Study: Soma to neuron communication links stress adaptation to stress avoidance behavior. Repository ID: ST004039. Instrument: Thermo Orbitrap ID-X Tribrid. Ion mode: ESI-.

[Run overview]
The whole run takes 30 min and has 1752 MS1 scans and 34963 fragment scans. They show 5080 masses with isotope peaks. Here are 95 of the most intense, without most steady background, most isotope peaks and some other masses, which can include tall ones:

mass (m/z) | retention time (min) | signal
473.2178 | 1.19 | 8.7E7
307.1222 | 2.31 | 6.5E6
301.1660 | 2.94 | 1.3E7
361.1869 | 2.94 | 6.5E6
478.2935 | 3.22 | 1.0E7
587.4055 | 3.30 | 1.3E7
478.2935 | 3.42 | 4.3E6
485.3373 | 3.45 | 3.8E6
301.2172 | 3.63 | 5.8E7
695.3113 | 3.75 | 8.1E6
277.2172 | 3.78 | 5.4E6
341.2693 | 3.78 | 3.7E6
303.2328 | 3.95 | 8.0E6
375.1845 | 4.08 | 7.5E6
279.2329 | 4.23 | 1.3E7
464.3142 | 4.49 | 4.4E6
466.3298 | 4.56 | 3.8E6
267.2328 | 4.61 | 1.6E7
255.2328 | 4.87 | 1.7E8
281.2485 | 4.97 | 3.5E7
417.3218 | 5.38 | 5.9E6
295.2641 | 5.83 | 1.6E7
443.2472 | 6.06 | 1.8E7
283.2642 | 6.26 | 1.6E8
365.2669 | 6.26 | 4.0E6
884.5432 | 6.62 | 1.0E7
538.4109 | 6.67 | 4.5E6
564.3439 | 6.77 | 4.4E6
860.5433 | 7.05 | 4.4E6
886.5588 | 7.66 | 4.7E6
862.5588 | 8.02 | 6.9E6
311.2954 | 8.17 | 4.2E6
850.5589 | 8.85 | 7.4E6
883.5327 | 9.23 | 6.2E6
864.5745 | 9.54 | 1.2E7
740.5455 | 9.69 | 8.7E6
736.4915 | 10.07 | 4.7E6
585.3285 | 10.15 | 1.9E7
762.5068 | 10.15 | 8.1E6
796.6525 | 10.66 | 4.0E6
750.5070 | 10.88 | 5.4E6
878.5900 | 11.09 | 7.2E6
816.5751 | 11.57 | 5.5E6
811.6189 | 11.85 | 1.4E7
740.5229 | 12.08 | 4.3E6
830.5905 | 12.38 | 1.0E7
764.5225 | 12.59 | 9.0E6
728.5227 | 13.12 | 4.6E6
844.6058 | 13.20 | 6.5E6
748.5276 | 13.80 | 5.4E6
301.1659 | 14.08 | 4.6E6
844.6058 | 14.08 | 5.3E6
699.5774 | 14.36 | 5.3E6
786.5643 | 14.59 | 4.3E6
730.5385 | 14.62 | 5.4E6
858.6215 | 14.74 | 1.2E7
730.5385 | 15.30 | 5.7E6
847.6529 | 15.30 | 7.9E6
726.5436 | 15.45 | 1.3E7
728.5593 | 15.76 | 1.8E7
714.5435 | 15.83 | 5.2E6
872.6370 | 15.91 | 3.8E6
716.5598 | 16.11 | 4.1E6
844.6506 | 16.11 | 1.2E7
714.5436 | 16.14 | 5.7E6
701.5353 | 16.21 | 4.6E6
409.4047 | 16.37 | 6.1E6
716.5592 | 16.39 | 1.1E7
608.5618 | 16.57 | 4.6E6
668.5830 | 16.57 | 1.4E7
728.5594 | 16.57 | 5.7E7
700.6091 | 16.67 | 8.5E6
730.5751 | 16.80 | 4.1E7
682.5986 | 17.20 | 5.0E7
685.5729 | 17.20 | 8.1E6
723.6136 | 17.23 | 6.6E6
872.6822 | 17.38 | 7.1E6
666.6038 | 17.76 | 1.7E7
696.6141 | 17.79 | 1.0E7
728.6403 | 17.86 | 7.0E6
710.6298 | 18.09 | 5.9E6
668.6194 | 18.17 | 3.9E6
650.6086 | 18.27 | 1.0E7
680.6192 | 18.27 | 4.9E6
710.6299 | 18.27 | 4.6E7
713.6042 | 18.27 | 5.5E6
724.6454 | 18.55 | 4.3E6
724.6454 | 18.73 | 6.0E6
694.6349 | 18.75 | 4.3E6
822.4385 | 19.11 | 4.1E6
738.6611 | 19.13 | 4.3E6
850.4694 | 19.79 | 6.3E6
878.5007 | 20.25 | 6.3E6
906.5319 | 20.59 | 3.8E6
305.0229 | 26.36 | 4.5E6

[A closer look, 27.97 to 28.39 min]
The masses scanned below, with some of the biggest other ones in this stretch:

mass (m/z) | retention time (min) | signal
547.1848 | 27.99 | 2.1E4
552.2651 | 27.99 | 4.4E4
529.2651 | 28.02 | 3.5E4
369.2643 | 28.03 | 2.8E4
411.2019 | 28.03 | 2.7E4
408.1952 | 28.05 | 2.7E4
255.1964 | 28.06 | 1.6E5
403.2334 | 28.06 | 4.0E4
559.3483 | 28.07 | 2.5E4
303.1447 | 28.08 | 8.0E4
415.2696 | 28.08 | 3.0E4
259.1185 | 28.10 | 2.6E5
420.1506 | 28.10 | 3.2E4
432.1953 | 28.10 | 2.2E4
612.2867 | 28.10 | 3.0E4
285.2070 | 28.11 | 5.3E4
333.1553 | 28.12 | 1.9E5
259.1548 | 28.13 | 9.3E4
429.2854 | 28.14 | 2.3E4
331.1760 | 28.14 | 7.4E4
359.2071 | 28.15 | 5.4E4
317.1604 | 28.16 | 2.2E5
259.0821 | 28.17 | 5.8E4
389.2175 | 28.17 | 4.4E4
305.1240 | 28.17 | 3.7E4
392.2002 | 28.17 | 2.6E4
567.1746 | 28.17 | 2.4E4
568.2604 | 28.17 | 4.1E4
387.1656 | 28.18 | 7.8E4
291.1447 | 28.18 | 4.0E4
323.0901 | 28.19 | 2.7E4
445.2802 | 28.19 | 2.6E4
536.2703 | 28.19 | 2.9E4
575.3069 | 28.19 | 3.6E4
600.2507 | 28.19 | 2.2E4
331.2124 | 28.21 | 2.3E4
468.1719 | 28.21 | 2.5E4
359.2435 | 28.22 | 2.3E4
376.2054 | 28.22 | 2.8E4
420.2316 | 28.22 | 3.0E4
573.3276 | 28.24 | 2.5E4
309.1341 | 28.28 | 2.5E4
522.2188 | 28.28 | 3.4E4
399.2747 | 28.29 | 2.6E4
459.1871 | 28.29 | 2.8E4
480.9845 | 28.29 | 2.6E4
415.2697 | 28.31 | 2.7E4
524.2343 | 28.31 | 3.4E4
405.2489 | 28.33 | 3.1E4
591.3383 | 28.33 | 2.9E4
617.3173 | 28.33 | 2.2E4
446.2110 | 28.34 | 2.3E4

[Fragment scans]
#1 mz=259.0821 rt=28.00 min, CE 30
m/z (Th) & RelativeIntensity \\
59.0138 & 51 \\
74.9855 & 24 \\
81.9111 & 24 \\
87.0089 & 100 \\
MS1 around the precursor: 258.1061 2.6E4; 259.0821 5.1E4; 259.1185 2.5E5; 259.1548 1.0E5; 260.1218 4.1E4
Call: Ion formula C11H15O7-; adduct and structure open.
Peak assignments: 87.0089 C3H3O3- | 59.0138 C2H3O2-
Structure candidates for C11H16O7 [M-H]-, most likely first: CCCCC(=O)OCC(O)C1OC(=O)C(O)=C1O 9% | CC(=O)C1(O)OC(C)C(O)(C(C)=O)C1(O)C(C)=O 5% | CC(=O)OC1C(C)OC(O)(C(C)=O)C1(O)C(C)=O 4% | other 82%

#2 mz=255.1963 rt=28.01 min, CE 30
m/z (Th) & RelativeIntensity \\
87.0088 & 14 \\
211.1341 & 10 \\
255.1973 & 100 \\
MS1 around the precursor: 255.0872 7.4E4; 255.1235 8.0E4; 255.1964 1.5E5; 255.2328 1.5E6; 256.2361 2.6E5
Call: Ion formula C15H27O3-; adduct and structure open.
Peak assignments: 255.1973 C15H27O3- precursor | 211.1341 C12H19O3- loss of C3H8 | 87.0088 C3H3O3-

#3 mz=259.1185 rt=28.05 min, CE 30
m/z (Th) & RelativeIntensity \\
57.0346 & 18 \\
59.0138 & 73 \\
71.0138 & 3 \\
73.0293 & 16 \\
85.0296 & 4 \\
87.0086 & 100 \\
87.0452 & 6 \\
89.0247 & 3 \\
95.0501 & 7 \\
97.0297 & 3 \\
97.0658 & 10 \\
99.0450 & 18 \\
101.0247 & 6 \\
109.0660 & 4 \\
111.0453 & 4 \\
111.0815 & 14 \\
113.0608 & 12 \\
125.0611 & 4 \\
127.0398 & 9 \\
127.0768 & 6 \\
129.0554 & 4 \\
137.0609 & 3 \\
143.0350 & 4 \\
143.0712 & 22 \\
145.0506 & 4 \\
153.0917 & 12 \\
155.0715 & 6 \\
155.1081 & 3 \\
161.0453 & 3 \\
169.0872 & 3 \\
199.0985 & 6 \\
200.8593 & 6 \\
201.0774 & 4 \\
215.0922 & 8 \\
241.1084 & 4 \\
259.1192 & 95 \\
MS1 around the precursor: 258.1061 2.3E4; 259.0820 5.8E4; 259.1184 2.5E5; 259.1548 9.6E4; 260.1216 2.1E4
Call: Ion formula C12H19O6-; adduct and structure open.
Peak assignments: 259.1192 C12H19O6- precursor | 215.0922 C10H15O5- loss of C2H4O | 201.0774 C9H13O5- loss of C3H6O | 199.0985 C10H15O4- loss of C2H4O2 | 155.0715 C8H11O3- | 153.0917 C9H13O2- | 145.0506 C6H9O4- | 143.0712 C7H11O3- | 127.0768 C7H11O2- | 127.0398 C6H7O3- | 113.0608 C6H9O2- | 111.0815 C7H11O- | 109.0660 C7H9O- | 101.0247 C4H5O3- | 99.0450 C5H7O2- | 97.0658 C6H9O- | 95.0501 C6H7O- | 87.0452 C4H7O2- | 87.0086 C3H3O3- | 73.0293 C3H5O2- | 59.0138 C2H3O2- | 57.0346 C3H5O-

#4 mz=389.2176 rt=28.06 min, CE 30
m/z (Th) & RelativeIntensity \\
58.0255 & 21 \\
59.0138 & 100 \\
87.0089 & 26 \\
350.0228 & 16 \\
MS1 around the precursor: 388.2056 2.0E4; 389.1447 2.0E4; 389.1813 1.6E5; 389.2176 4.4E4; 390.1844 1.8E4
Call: Ion formula C19H33O8-; adduct and structure open.
Peak assignments: 87.0089 C3H3O3- | 59.0138 C2H3O2-

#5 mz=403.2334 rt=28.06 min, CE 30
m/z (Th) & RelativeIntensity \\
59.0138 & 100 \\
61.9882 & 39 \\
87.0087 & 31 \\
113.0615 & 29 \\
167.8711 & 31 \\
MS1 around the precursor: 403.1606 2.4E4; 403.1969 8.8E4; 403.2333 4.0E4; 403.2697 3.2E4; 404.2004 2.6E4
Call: Ion formula C20H35O8-; adduct and structure open.
Peak assignments: 113.0615 C6H9O2- | 87.0087 C3H3O3- | 59.0138 C2H3O2-

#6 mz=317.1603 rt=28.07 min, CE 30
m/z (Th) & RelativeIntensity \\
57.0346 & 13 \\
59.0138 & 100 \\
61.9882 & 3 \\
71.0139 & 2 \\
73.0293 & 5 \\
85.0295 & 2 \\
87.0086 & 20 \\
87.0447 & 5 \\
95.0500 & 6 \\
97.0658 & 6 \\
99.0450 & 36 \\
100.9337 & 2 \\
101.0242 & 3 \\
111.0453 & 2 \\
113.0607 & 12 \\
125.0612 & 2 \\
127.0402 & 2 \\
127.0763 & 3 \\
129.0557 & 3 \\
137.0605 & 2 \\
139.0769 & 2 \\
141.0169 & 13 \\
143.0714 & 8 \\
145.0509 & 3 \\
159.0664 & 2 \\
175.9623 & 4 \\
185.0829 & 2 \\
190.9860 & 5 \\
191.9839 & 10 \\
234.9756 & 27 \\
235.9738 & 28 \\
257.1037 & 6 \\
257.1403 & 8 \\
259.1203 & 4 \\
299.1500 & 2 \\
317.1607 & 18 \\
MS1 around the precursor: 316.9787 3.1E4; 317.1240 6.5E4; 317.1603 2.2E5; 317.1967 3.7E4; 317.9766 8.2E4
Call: Ion formula C15H25O7-; adduct and structure open.
Peak assignments: 317.1607 C15H25O7- precursor | 257.1403 C13H21O5- loss of C2H4O2 | 257.1037 C12H17O6- loss of C3H8O | 143.0714 C7H11O3- | 113.0607 C6H9O2- | 99.0450 C5H7O2- | 97.0658 C6H9O- | 95.0500 C6H7O- | 87.0447 C4H7O2- | 87.0086 C3H3O3- | 73.0293 C3H5O2- | 59.0138 C2H3O2- | 57.0346 C3H5O-

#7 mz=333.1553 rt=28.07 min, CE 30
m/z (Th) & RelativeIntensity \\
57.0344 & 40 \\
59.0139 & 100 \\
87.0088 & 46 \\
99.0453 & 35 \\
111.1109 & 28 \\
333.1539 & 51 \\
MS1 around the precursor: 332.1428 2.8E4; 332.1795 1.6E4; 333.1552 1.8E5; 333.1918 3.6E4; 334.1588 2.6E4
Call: Ion formula C15H25O8-; adduct and structure open.
Peak assignments: 333.1539 C15H25O8- precursor | 99.0453 C5H7O2- | 87.0088 C3H3O3- | 59.0139 C2H3O2- | 57.0344 C3H5O-

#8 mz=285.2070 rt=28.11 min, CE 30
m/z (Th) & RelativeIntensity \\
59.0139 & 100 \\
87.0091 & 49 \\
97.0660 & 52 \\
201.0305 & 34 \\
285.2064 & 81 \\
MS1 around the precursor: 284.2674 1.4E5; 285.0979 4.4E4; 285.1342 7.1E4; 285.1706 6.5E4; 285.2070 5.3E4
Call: Ion formula C16H29O4-; adduct and structure open.
Peak assignments: 285.2064 C16H29O4- precursor | 97.0660 C6H9O- | 87.0091 C3H3O3- | 59.0139 C2H3O2-

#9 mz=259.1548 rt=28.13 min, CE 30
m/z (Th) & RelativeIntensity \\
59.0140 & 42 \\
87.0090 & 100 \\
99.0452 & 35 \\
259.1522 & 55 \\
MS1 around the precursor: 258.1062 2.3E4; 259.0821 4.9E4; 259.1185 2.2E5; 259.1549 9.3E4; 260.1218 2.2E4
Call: Ion formula C13H23O5-; adduct and structure open.
Peak assignments: 259.1522 C13H23O5- precursor | 99.0452 C5H7O2- | 87.0090 C3H3O3- | 59.0140 C2H3O2-

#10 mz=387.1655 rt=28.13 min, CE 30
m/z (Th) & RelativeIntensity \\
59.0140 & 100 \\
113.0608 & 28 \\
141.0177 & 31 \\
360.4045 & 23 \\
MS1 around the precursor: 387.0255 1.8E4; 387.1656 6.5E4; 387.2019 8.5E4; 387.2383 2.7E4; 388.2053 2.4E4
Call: Ion formula C18H27O9-; adduct and structure open.
Peak assignments: 113.0608 C6H9O2- | 59.0140 C2H3O2-

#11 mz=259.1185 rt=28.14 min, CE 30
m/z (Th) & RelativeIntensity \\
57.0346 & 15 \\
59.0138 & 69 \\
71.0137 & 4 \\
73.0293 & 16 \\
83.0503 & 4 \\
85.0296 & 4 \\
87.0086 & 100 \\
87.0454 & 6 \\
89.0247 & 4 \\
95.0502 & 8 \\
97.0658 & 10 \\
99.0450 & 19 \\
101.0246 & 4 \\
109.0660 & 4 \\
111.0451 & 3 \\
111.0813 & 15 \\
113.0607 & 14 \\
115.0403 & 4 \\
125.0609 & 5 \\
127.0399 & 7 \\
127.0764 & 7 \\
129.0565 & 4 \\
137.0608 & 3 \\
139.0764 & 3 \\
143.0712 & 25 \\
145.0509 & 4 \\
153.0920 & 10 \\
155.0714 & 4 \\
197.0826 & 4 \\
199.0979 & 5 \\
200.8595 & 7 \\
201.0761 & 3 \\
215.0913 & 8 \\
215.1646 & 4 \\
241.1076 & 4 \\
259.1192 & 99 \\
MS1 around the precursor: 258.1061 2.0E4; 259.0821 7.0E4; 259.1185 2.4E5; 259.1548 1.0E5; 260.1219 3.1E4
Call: Ion formula C12H19O6-; adduct and structure open.
Peak assignments: 259.1192 C12H19O6- precursor | 241.1076 C12H17O5- loss of H2O | 199.0979 C10H15O4- loss of C2H4O2 | 155.0714 C8H11O3- | 153.0920 C9H13O2- | 145.0509 C6H9O4- | 143.0712 C7H11O3- | 127.0764 C7H11O2- | 127.0399 C6H7O3- | 125.0609 C7H9O2- | 113.0607 C6H9O2- | 111.0813 C7H11O- | 101.0246 C4H5O3- | 99.0450 C5H7O2- | 97.0658 C6H9O- | 95.0502 C6H7O- | 87.0454 C4H7O2- | 87.0086 C3H3O3- | 85.0296 C4H5O2- | 83.0503 C5H7O- | 73.0293 C3H5O2- | 59.0138 C2H3O2- | 57.0346 C3H5O-

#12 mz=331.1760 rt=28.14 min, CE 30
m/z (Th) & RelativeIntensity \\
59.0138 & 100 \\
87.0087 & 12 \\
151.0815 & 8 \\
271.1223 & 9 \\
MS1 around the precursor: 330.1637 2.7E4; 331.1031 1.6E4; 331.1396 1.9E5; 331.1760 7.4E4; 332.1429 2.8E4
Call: Ion formula C16H27O7-; adduct and structure open.
Peak assignments: 87.0087 C3H3O3- | 59.0138 C2H3O2-

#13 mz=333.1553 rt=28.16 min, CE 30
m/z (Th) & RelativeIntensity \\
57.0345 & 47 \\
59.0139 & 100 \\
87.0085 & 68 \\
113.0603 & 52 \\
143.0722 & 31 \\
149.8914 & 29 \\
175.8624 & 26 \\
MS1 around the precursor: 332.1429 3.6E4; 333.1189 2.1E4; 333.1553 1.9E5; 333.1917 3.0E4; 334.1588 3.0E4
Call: Ion formula C15H25O8-; adduct and structure open.
Peak assignments: 143.0722 C7H11O3- | 113.0603 C6H9O2- | 87.0085 C3H3O3- | 59.0139 C2H3O2- | 57.0345 C3H5O-

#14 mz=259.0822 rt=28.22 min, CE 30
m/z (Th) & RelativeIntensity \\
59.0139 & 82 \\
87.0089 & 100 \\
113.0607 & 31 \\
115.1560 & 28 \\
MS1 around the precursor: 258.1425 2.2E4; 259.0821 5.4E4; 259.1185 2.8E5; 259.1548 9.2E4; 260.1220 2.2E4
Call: Ion formula C11H15O7-; adduct and structure open.
Peak assignments: 113.0607 C6H9O2- | 87.0089 C3H3O3- | 59.0139 C2H3O2-

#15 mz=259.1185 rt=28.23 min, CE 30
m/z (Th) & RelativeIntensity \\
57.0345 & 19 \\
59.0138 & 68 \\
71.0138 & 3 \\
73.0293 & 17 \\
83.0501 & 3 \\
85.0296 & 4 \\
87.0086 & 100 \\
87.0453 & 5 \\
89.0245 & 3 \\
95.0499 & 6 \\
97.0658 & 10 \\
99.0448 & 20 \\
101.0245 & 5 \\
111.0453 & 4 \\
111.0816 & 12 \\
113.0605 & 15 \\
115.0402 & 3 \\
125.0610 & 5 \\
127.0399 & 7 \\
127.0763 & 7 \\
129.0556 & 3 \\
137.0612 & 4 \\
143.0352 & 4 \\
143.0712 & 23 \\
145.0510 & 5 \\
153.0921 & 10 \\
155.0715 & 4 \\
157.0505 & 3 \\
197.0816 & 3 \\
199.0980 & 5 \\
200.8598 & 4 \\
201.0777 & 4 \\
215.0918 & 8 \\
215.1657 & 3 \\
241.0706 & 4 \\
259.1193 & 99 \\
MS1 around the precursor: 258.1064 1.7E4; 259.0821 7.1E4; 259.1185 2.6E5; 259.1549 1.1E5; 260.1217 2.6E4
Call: Ion formula C12H19O6-; adduct and structure open.
Peak assignments: 259.1193 C12H19O6- precursor | 215.0918 C10H15O5- loss of C2H4O | 199.0980 C10H15O4- loss of C2H4O2 | 153.0921 C9H13O2- | 145.0510 C6H9O4- | 143.0712 C7H11O3- | 127.0763 C7H11O2- | 127.0399 C6H7O3- | 125.0610 C7H9O2- | 113.0605 C6H9O2- | 111.0816 C7H11O- | 101.0245 C4H5O3- | 99.0448 C5H7O2- | 97.0658 C6H9O- | 95.0499 C6H7O- | 87.0453 C4H7O2- | 87.0086 C3H3O3- | 85.0296 C4H5O2- | 73.0293 C3H5O2- | 59.0138 C2H3O2- | 57.0345 C3H5O-

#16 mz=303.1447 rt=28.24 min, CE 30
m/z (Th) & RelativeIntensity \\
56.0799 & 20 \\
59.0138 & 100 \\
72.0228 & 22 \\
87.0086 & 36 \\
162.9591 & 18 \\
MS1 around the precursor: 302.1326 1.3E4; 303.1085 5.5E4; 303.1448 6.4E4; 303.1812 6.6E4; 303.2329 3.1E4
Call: Ion formula C14H23O7-; adduct and structure open.
Peak assignments: 87.0086 C3H3O3- | 59.0138 C2H3O2-

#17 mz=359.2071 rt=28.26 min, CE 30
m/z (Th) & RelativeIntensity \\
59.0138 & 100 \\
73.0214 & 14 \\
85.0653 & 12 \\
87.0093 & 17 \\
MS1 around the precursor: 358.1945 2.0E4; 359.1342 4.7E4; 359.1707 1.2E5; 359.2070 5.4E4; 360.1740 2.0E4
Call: Ion formula C18H31O7-; adduct and structure open.
Peak assignments: 87.0093 C3H3O3- | 85.0653 C5H9O- | 59.0138 C2H3O2-

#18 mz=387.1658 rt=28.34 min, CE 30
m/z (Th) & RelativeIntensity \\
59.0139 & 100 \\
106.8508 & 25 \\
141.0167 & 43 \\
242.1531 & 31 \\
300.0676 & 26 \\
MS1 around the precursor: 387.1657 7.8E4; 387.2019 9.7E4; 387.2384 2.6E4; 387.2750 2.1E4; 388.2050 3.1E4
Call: Best ion formula, uncertain: C18H27O9-. A better scan would help confirm this. The spectrum may be mixed.
Peak assignments: 59.0139 C2H3O2-

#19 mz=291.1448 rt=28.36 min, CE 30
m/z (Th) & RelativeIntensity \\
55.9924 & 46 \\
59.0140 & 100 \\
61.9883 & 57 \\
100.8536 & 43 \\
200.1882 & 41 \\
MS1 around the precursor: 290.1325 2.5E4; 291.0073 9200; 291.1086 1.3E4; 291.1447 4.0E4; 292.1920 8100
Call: Ion formula C13H23O7-; adduct and structure open. Another ion of the same compound would help confirm this. Much of the strong signal is not assigned to this ion.

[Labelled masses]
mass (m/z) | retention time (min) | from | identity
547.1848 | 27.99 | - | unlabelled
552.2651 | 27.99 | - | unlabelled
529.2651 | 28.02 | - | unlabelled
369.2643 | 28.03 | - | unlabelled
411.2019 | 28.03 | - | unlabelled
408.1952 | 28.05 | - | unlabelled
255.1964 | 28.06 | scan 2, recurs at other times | C15H27O3- (perhaps background, or a peak's tail)
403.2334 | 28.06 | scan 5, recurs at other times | C20H35O8- (perhaps background, or a peak's tail)
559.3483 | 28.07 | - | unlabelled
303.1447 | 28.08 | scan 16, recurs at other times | C14H23O7- (perhaps background, or a peak's tail)
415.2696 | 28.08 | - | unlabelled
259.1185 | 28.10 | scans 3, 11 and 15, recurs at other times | C12H19O6- (perhaps background, or a peak's tail)
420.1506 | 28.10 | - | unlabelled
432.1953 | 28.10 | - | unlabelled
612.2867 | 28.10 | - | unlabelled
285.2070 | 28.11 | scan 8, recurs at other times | C16H29O4- (perhaps background, or a peak's tail)
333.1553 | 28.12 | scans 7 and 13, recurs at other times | C15H25O8- (perhaps background, or a peak's tail)
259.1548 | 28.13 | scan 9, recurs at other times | C13H23O5- (perhaps background, or a peak's tail)
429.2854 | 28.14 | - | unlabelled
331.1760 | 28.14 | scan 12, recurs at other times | C16H27O7- (perhaps background, or a peak's tail)
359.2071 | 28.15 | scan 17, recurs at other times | C18H31O7- (perhaps background, or a peak's tail)
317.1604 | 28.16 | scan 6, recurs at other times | C15H25O7- (perhaps background, or a peak's tail)
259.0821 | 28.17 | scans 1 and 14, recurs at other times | C11H15O7- (perhaps background, or a peak's tail)
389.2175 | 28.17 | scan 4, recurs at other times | C19H33O8- (perhaps background, or a peak's tail)
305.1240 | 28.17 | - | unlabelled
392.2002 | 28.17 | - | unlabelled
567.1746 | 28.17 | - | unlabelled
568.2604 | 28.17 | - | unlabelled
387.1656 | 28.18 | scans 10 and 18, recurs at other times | C18H27O9- (perhaps background, or a peak's tail)
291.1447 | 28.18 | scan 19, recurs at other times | probably C13H23O7- (the spectrum may be mixed) (perhaps background, or a peak's tail)
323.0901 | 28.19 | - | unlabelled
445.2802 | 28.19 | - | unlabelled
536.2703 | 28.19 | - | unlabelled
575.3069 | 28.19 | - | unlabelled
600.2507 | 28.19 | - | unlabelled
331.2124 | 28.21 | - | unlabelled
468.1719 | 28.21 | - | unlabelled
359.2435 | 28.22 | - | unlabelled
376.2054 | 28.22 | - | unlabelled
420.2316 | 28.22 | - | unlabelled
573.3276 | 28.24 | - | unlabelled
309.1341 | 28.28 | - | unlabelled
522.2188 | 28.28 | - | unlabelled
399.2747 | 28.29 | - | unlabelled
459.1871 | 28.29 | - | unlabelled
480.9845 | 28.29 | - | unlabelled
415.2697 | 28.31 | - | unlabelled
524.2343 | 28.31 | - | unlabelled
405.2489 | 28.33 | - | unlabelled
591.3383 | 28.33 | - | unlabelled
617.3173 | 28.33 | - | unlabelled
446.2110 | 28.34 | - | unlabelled